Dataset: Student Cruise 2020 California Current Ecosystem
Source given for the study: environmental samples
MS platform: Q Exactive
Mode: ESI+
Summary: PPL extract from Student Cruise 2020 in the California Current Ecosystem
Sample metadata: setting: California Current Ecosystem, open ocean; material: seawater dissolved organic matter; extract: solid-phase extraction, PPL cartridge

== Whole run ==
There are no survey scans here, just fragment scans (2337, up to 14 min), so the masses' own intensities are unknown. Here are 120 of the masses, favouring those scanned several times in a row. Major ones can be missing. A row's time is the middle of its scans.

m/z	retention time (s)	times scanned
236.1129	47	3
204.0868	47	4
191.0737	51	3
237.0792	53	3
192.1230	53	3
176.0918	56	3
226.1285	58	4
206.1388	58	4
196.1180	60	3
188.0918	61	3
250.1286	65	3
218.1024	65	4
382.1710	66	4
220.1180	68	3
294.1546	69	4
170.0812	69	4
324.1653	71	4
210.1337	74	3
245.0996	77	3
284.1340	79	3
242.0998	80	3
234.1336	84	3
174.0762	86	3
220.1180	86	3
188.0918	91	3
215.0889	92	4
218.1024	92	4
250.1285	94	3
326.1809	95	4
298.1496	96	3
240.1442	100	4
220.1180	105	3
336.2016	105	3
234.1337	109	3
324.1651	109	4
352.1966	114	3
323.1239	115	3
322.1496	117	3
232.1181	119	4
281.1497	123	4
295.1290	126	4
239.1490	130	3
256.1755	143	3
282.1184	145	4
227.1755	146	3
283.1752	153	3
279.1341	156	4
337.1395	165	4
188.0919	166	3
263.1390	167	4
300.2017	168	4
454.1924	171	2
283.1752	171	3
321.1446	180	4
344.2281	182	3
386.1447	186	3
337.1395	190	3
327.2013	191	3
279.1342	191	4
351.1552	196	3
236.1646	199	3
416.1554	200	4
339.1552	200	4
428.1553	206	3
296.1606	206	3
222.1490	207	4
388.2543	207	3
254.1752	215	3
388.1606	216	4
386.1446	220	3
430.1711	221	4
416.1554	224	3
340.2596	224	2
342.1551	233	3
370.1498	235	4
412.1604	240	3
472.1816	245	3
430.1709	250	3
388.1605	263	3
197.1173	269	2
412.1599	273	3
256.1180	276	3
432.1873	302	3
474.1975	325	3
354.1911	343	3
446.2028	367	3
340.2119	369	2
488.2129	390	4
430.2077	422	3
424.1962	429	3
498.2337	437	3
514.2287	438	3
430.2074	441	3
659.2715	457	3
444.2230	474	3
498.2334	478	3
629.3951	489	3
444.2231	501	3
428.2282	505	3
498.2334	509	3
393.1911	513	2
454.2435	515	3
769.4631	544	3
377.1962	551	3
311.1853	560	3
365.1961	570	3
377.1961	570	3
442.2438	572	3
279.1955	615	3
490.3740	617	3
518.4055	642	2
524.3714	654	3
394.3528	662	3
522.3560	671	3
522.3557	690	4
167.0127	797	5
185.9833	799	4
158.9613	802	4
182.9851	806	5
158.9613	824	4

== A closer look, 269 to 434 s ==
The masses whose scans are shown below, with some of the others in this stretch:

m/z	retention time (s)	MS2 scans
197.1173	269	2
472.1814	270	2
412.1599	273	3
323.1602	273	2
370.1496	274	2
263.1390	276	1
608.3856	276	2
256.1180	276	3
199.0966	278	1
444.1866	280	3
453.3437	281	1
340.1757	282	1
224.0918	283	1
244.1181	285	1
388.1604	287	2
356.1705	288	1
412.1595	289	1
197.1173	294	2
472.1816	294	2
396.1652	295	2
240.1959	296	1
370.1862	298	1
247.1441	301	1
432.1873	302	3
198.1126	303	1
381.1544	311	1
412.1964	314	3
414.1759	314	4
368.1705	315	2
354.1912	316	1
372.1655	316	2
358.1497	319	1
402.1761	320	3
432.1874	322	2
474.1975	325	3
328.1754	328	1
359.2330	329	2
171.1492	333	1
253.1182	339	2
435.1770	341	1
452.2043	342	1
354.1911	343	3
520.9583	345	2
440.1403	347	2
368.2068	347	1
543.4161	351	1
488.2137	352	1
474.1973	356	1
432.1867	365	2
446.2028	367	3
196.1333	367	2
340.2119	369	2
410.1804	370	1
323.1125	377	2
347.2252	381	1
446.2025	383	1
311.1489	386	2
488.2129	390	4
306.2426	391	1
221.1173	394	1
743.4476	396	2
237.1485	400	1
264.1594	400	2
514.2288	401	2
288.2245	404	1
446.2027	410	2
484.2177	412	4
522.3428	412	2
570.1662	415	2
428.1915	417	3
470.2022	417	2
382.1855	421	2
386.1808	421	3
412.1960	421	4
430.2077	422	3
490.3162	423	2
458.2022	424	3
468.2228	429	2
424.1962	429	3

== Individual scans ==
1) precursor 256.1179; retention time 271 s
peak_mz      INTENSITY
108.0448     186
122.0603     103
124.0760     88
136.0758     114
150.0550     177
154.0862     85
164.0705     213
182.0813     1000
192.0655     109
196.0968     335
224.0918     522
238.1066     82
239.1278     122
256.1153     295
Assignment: The ion is C12H18NO5+.
Peak assignments:
224.0918 C11H14NO4+
196.0968 C10H14NO3+
192.0655 C10H10NO3+
182.0813 C9H12NO3+
164.0705 C9H10NO2+
154.0862 C8H12NO2+
150.0550 C8H8NO2+
136.0758 C8H10NO+
124.0760 C7H10NO+
122.0603 C7H8NO+
108.0448 C6H6NO+

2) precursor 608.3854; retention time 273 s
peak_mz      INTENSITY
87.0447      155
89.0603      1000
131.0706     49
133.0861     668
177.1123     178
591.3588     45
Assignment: C26H54O14, [M+NH4]+: HO-PEG13-OH or an isomer (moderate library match). C(COCCOCCOCCOCCO)OCCOCCOCCOCCOCCOCCOCCOCCO.
Peak assignments:
177.1123 C8H17O4+
133.0861 C6H13O3+
89.0603 C4H9O2+
87.0447 C4H7O2+

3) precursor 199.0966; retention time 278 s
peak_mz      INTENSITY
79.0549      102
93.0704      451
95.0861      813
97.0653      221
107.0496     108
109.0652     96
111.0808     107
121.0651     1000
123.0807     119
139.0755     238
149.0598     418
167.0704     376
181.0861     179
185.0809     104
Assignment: C10H15O4+; most likely C10H14O4 as [M+H]+. No structure assigned.
Peak assignments:
185.0809 C9H13O4+
181.0861 C10H13O3+
167.0704 C9H11O3+
149.0598 C9H9O2+
139.0755 C8H11O2+
123.0807 C8H11O+
121.0651 C8H9O+
111.0808 C7H11O+
109.0652 C7H9O+
107.0496 C7H7O+
97.0653 C6H9O+
95.0861 C7H11+
93.0704 C7H9+
79.0549 C6H7+

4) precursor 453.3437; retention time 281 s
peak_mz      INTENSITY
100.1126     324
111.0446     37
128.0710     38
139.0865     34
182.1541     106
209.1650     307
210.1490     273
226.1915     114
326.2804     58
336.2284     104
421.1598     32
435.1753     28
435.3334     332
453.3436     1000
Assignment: The ion is C24H45N4O4+. Class: Lactams.
Peak assignments:
453.3436 C24H45N4O4+ (precursor)
435.3334 C24H43N4O3+
336.2284 C18H30N3O3+
326.2804 C18H36N3O2+
226.1915 C12H24N3O+
210.1490 C12H20NO2+
209.1650 C12H21N2O+
182.1541 C11H20NO+
139.0865 C7H11N2O+
128.0710 C6H10NO2+
111.0446 C6H7O2+
100.1126 C6H14N+

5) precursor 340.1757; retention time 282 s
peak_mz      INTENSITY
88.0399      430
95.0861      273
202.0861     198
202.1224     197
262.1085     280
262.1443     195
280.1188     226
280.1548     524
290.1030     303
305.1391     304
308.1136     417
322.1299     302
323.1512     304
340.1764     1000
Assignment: The ion is C17H26NO6+.
Peak assignments:
340.1764 C17H26NO6+ (precursor)
305.1391 C17H21O5+
280.1548 C15H22NO4+
280.1188 C14H18NO5+
262.1443 C15H20NO3+
262.1085 C14H16NO4+
202.1224 C13H16NO+
95.0861 C7H11+
88.0399 C3H6NO2+

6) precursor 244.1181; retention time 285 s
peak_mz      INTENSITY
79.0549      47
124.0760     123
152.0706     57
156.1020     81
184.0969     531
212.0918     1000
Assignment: C11H18NO5+; most likely C11H17NO5 as [M+H]+. No structure assigned.
Peak assignments:
212.0918 C10H14NO4+
184.0969 C9H14NO3+
156.1020 C8H14NO2+
152.0706 C8H10NO2+
124.0760 C7H10NO+
79.0549 C6H7+

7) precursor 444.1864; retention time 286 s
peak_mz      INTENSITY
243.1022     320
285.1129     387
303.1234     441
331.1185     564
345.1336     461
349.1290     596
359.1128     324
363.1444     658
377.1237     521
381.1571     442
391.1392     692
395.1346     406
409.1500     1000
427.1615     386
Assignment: C20H30NO10+; most likely C20H26O10 as [M+NH4]+. No structure assigned.
Peak assignments:
427.1615 C20H27O10+
409.1500 C20H25O9+
395.1346 C19H23O9+
391.1392 C20H23O8+
377.1237 C19H21O8+
363.1444 C19H23O7+
359.1128 C19H19O7+
349.1290 C18H21O7+
345.1336 C19H21O6+
331.1185 C18H19O6+
303.1234 C17H19O5+
285.1129 C17H17O4+
243.1022 C15H15O3+

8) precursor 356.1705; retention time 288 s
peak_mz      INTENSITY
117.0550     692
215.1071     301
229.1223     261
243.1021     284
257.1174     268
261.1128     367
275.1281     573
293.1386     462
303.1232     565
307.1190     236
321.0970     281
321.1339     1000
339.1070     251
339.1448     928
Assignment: The ion is C17H26NO7+.
Peak assignments:
339.1448 C17H23O7+
321.1339 C17H21O6+
307.1190 C16H19O6+
303.1232 C17H19O5+
293.1386 C16H21O5+
275.1281 C16H19O4+
261.1128 C15H17O4+
257.1174 C16H17O3+
243.1021 C15H15O3+
229.1223 C15H17O2+
215.1071 C14H15O2+
117.0550 C5H9O3+

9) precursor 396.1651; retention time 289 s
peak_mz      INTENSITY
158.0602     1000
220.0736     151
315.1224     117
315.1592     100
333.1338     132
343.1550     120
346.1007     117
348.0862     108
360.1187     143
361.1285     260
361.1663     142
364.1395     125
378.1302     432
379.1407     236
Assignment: The ion is C19H26NO8+.
Peak assignments:
379.1407 C19H23O8+
364.1395 C18H22NO7+
361.1285 C19H21O7+
333.1338 C18H21O6+
220.0736 C12H12O4+•
158.0602 C10H8NO+

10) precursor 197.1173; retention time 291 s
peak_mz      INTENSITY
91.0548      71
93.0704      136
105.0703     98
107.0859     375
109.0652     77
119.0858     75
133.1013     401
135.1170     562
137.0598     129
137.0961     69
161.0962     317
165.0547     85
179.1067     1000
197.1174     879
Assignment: C11H16O3, seen as [M+H]+. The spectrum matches Loliolide, CC1(C)CC(O)CC2(C)OC(=O)C=C12 (MSI level 2).
Peak assignments:
197.1174 C11H17O3+ (precursor)
179.1067 C11H15O2+
161.0962 C11H13O+
137.0961 C9H13O+
137.0598 C8H9O2+
135.1170 C10H15+
133.1013 C10H13+
119.0858 C9H11+
109.0652 C7H9O+
107.0859 C8H11+
105.0703 C8H9+
93.0704 C7H9+
91.0548 C7H7+

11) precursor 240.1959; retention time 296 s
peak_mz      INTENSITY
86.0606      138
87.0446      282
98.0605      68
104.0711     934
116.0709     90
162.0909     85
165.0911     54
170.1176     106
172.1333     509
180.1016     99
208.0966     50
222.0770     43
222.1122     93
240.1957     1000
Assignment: C14H26NO2+; most likely C14H25NO2 as [M+H]+. No structure assigned.
Peak assignments:
240.1957 C14H26NO2+ (precursor)
172.1333 C9H18NO2+
170.1176 C9H16NO2+
116.0709 C5H10NO2+
104.0711 C4H10NO2+
98.0605 C5H8NO+
87.0446 C4H7O2+
86.0606 C4H8NO+
Candidates for C14H25NO2 [M+H]+, with the chance of each:
CC(C)=CCN(CC=C(C)C)CCCC(=O)O (in silico) 0.11
not listed 0.89

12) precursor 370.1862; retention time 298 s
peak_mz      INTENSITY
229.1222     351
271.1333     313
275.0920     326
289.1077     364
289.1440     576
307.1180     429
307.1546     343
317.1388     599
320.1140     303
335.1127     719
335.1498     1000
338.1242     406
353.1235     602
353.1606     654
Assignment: The ion is C18H28NO7+.
Peak assignments:
353.1606 C18H25O7+
335.1498 C18H23O6+
317.1388 C18H21O5+
307.1546 C17H23O5+
307.1180 C16H19O6+
289.1440 C17H21O4+
289.1077 C16H17O5+
275.0920 C15H15O5+
271.1333 C17H19O3+
229.1222 C15H17O2+

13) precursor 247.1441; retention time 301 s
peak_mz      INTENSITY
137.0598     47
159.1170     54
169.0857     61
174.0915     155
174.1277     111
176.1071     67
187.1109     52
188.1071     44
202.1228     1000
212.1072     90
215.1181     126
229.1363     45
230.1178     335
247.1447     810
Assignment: The ion is C14H19N2O2+.
Peak assignments:
247.1447 C14H19N2O2+ (precursor)
230.1178 C14H16NO2+
215.1181 C13H15N2O+
212.1072 C14H14NO+
202.1228 C13H16NO+
188.1071 C12H14NO+
176.1071 C11H14NO+
174.1277 C12H16N+
174.0915 C11H12NO+
159.1170 C12H15+
137.0598 C8H9O2+

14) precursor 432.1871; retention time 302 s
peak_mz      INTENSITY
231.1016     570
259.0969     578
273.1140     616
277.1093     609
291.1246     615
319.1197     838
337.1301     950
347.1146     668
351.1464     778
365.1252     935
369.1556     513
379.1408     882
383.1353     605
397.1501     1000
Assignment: C19H30NO10+; most likely C19H26O10 as [M+NH4]+. No structure assigned.
Peak assignments:
397.1501 C19H25O9+
383.1353 C18H23O9+
379.1408 C19H23O8+
369.1556 C18H25O8+
365.1252 C18H21O8+
347.1146 C18H19O7+
337.1301 C17H21O7+
319.1197 C17H19O6+
291.1246 C16H19O5+
273.1140 C16H17O4+
231.1016 C14H15O3+

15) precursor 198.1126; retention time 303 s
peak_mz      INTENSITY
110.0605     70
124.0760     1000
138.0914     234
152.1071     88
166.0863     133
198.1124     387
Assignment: C10H16NO3+; most likely C10H15NO3 as [M+H]+. No structure assigned.
Peak assignments:
198.1124 C10H16NO3+ (precursor)
166.0863 C9H12NO2+
152.1071 C9H14NO+
138.0914 C8H12NO+
124.0760 C7H10NO+
110.0605 C6H8NO+

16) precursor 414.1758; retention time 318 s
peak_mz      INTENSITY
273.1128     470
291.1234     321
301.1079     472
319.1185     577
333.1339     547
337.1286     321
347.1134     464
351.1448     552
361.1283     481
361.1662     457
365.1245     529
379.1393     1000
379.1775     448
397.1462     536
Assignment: C19H28NO9+; most likely C19H24O9 as [M+NH4]+. No structure assigned.
Peak assignments:
379.1393 C19H23O8+
365.1245 C18H21O8+
351.1448 C18H23O7+
347.1134 C18H19O7+
337.1286 C17H21O7+
333.1339 C18H21O6+
319.1185 C17H19O6+
301.1079 C17H17O5+
291.1234 C16H19O5+
273.1128 C16H17O4+

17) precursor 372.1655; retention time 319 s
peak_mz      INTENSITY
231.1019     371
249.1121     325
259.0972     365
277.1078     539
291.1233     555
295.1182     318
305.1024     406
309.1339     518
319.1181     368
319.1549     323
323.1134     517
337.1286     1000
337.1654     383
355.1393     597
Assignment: C17H26NO8+; most likely C17H22O8 as [M+NH4]+. No structure assigned.
Peak assignments:
355.1393 C17H23O8+
337.1286 C17H21O7+
323.1134 C16H19O7+
319.1181 C17H19O6+
309.1339 C16H21O6+
305.1024 C16H17O6+
295.1182 C15H19O6+
291.1233 C16H19O5+
277.1078 C15H17O5+
259.0972 C15H15O4+
249.1121 C14H17O4+
231.1019 C14H15O3+

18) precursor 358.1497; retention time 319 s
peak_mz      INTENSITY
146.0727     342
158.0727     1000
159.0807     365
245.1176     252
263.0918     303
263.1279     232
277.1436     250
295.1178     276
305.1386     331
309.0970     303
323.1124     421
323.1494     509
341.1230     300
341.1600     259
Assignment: C16H24NO8+; most likely C16H20O8 as [M+NH4]+. No structure assigned.
Peak assignments:
309.0970 C15H17O7+
295.1178 C15H19O6+
263.1279 C15H19O4+
263.0918 C14H15O5+
245.1176 C15H17O3+
159.0807 C11H11O+
158.0727 C11H10O+•
146.0727 C10H10O+•

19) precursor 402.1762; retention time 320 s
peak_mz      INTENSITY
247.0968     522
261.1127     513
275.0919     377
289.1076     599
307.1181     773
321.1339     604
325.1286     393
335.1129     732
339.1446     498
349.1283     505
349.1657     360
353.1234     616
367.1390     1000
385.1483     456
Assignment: C18H28NO9+; most likely C18H24O9 as [M+NH4]+. No structure assigned.
Peak assignments:
367.1390 C18H23O8+
353.1234 C17H21O8+
339.1446 C17H23O7+
335.1129 C17H19O7+
325.1286 C16H21O7+
321.1339 C17H21O6+
307.1181 C16H19O6+
289.1076 C16H17O5+
275.0919 C15H15O5+
261.1127 C15H17O4+

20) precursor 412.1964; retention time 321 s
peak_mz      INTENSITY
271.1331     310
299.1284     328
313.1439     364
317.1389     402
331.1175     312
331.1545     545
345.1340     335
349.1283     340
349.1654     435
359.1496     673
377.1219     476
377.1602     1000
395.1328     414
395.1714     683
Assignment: The ion is C20H30NO8+.
Peak assignments:
395.1714 C20H27O8+
377.1602 C20H25O7+
359.1496 C20H23O6+
349.1654 C19H25O6+
345.1340 C19H21O6+
331.1545 C19H23O5+
317.1389 C18H21O5+
313.1439 C19H21O4+
299.1284 C18H19O4+
271.1331 C17H19O3+

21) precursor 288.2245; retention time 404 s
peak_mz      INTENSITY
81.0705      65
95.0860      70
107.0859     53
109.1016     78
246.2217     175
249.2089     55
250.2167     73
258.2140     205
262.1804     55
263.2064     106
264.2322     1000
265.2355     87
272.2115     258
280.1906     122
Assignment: Losses from the precursor: CH2O to 258.2140. Small ions: 81.0705 C6H9+.

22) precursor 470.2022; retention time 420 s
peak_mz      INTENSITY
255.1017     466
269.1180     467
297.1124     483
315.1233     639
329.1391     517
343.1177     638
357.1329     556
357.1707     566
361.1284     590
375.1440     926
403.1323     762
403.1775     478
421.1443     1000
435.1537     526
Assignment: C22H32NO10+; most likely C22H28O10 as [M+NH4]+. No structure assigned.

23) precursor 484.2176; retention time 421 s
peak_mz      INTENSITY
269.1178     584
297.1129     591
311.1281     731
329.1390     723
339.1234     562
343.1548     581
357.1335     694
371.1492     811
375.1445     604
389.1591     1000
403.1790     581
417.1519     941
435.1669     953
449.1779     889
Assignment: C23H34NO10+; most likely C23H30O10 as [M+NH4]+. No structure assigned.
Peak assignments:
435.1669 C22H27O9+
375.1445 C20H23O7+
371.1492 C21H23O6+
357.1335 C20H21O6+
343.1548 C20H23O5+
339.1234 C20H19O5+

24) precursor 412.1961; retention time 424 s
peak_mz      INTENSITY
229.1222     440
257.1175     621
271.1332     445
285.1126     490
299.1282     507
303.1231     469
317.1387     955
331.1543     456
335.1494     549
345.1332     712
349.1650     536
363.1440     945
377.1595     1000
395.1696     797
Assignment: C20H30NO8+; most likely C20H26O8 as [M+NH4]+. No structure assigned.
Peak assignments:
363.1440 C19H23O7+
349.1650 C19H25O6+
335.1494 C18H23O6+
331.1543 C19H23O5+
317.1387 C18H21O5+
303.1231 C17H19O5+
299.1282 C18H19O4+
285.1126 C17H17O4+
271.1332 C17H19O3+
229.1222 C15H17O2+

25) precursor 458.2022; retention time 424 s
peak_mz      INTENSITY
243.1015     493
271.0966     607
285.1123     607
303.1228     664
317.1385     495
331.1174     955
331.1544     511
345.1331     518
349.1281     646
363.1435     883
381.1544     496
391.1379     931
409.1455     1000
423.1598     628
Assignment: C21H32NO10+; most likely C21H28O10 as [M+NH4]+. No structure assigned.

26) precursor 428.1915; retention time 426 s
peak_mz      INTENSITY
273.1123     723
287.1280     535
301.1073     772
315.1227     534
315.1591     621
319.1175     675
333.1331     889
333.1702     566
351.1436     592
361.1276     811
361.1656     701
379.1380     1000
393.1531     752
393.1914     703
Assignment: C20H30NO9+; most likely C20H26O9 as [M+NH4]+. No structure assigned.

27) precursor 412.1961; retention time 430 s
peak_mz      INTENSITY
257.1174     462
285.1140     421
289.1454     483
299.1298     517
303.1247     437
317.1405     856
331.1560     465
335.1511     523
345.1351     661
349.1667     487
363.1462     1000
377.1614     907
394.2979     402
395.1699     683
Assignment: C20H30NO8+; most likely C20H26O8 as [M+NH4]+. No structure assigned.
Peak assignments:
377.1614 C20H25O7+
349.1667 C19H25O6+
345.1351 C19H21O6+
331.1560 C19H23O5+
303.1247 C17H19O5+
299.1298 C18H19O4+
289.1454 C17H21O4+
285.1140 C17H17O4+

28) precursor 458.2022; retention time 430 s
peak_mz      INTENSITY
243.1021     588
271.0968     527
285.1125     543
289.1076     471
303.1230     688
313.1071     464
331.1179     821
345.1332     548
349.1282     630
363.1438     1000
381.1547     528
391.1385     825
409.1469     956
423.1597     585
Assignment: C21H32NO10+; most likely C21H28O10 as [M+NH4]+. No structure assigned.

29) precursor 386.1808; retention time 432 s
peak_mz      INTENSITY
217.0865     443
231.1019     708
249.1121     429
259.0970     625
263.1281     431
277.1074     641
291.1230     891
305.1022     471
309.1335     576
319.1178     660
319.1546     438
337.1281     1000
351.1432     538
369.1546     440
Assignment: C18H28NO8+; most likely C18H24O8 as [M+NH4]+. No structure assigned.
Peak assignments:
369.1546 C18H25O8+
319.1178 C17H19O6+
309.1335 C16H21O6+
305.1022 C16H17O6+
291.1230 C16H19O5+
277.1074 C15H17O5+
263.1281 C15H19O4+
259.0970 C15H15O4+
249.1121 C14H17O4+

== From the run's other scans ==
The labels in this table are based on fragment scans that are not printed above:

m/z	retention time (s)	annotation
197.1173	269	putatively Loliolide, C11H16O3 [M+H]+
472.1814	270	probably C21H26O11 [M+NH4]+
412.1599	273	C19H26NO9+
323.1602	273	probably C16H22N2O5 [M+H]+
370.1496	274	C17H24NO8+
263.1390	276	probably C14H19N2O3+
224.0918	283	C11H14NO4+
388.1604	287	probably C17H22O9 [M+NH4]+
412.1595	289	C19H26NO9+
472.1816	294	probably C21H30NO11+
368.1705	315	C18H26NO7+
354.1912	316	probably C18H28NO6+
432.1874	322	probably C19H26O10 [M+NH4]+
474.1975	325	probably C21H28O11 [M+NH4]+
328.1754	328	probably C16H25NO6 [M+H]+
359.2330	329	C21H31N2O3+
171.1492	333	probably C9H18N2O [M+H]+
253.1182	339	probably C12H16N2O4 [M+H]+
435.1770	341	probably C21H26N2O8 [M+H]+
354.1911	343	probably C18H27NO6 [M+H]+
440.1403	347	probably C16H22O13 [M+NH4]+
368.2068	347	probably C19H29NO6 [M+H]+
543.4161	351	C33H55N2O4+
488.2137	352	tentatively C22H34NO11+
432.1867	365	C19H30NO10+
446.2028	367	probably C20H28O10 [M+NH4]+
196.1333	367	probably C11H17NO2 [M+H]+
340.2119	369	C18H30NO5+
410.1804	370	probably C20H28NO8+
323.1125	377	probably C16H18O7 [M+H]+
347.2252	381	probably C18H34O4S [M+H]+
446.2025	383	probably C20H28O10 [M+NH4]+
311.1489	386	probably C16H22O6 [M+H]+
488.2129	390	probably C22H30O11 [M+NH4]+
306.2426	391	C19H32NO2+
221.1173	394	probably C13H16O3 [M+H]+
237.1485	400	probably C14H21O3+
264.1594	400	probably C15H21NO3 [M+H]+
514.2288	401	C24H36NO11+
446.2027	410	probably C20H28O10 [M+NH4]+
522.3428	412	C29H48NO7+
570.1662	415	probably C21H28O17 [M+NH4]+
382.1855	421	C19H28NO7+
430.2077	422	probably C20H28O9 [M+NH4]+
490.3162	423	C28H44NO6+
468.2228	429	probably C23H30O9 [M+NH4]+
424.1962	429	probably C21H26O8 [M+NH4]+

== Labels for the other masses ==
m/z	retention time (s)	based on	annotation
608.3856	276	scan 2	tentatively HO-PEG13-OH or an isomer, C26H54O14 [M+NH4]+, usually a lab contaminant
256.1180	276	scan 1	C12H18NO5+
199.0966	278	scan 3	probably C10H14O4 [M+H]+
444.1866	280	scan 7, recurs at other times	probably C20H26O10 [M+NH4]+ (perhaps background, or a peak's tail)
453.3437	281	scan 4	C24H45N4O4+
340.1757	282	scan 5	C17H26NO6+
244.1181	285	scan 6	probably C11H17NO5 [M+H]+
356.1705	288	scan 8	C17H26NO7+
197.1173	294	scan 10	putatively Loliolide, C11H16O3 [M+H]+
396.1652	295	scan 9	C19H26NO8+
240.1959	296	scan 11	probably C14H25NO2 [M+H]+
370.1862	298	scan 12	C18H28NO7+
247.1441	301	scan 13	C14H19N2O2+
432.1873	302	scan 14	probably C19H26O10 [M+NH4]+
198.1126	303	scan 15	probably C10H15NO3 [M+H]+
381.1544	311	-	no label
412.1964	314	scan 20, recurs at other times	C20H30NO8+ (perhaps background, or a peak's tail)
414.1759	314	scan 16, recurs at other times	probably C19H24O9 [M+NH4]+ (perhaps background, or a peak's tail)
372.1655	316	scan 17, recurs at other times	probably C17H22O8 [M+NH4]+ (perhaps background, or a peak's tail)
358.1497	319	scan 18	probably C16H20O8 [M+NH4]+
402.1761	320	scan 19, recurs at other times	probably C18H24O9 [M+NH4]+ (perhaps background, or a peak's tail)
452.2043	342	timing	probably [M+NH4]+ of the molecule that gives 435.1770 (C21H26N2O8)
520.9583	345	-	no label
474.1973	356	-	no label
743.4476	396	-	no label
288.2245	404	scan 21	no label
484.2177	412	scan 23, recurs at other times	probably C23H30O10 [M+NH4]+ (perhaps background, or a peak's tail)
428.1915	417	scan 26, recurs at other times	probably C20H26O9 [M+NH4]+ (perhaps background, or a peak's tail)
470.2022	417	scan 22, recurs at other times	probably C22H28O10 [M+NH4]+ (perhaps background, or a peak's tail)
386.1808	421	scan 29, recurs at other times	probably C18H24O8 [M+NH4]+ (perhaps background, or a peak's tail)
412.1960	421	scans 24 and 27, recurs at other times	probably C20H26O8 [M+NH4]+ (perhaps background, or a peak's tail)
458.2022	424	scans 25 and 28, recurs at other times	probably C21H28O10 [M+NH4]+ (perhaps background, or a peak's tail)

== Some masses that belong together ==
- At 341 s, 2 masses probably come from one molecule, C21H26N2O8: 435.1770 [M+H]+ and 452.2043 [M+NH4]+.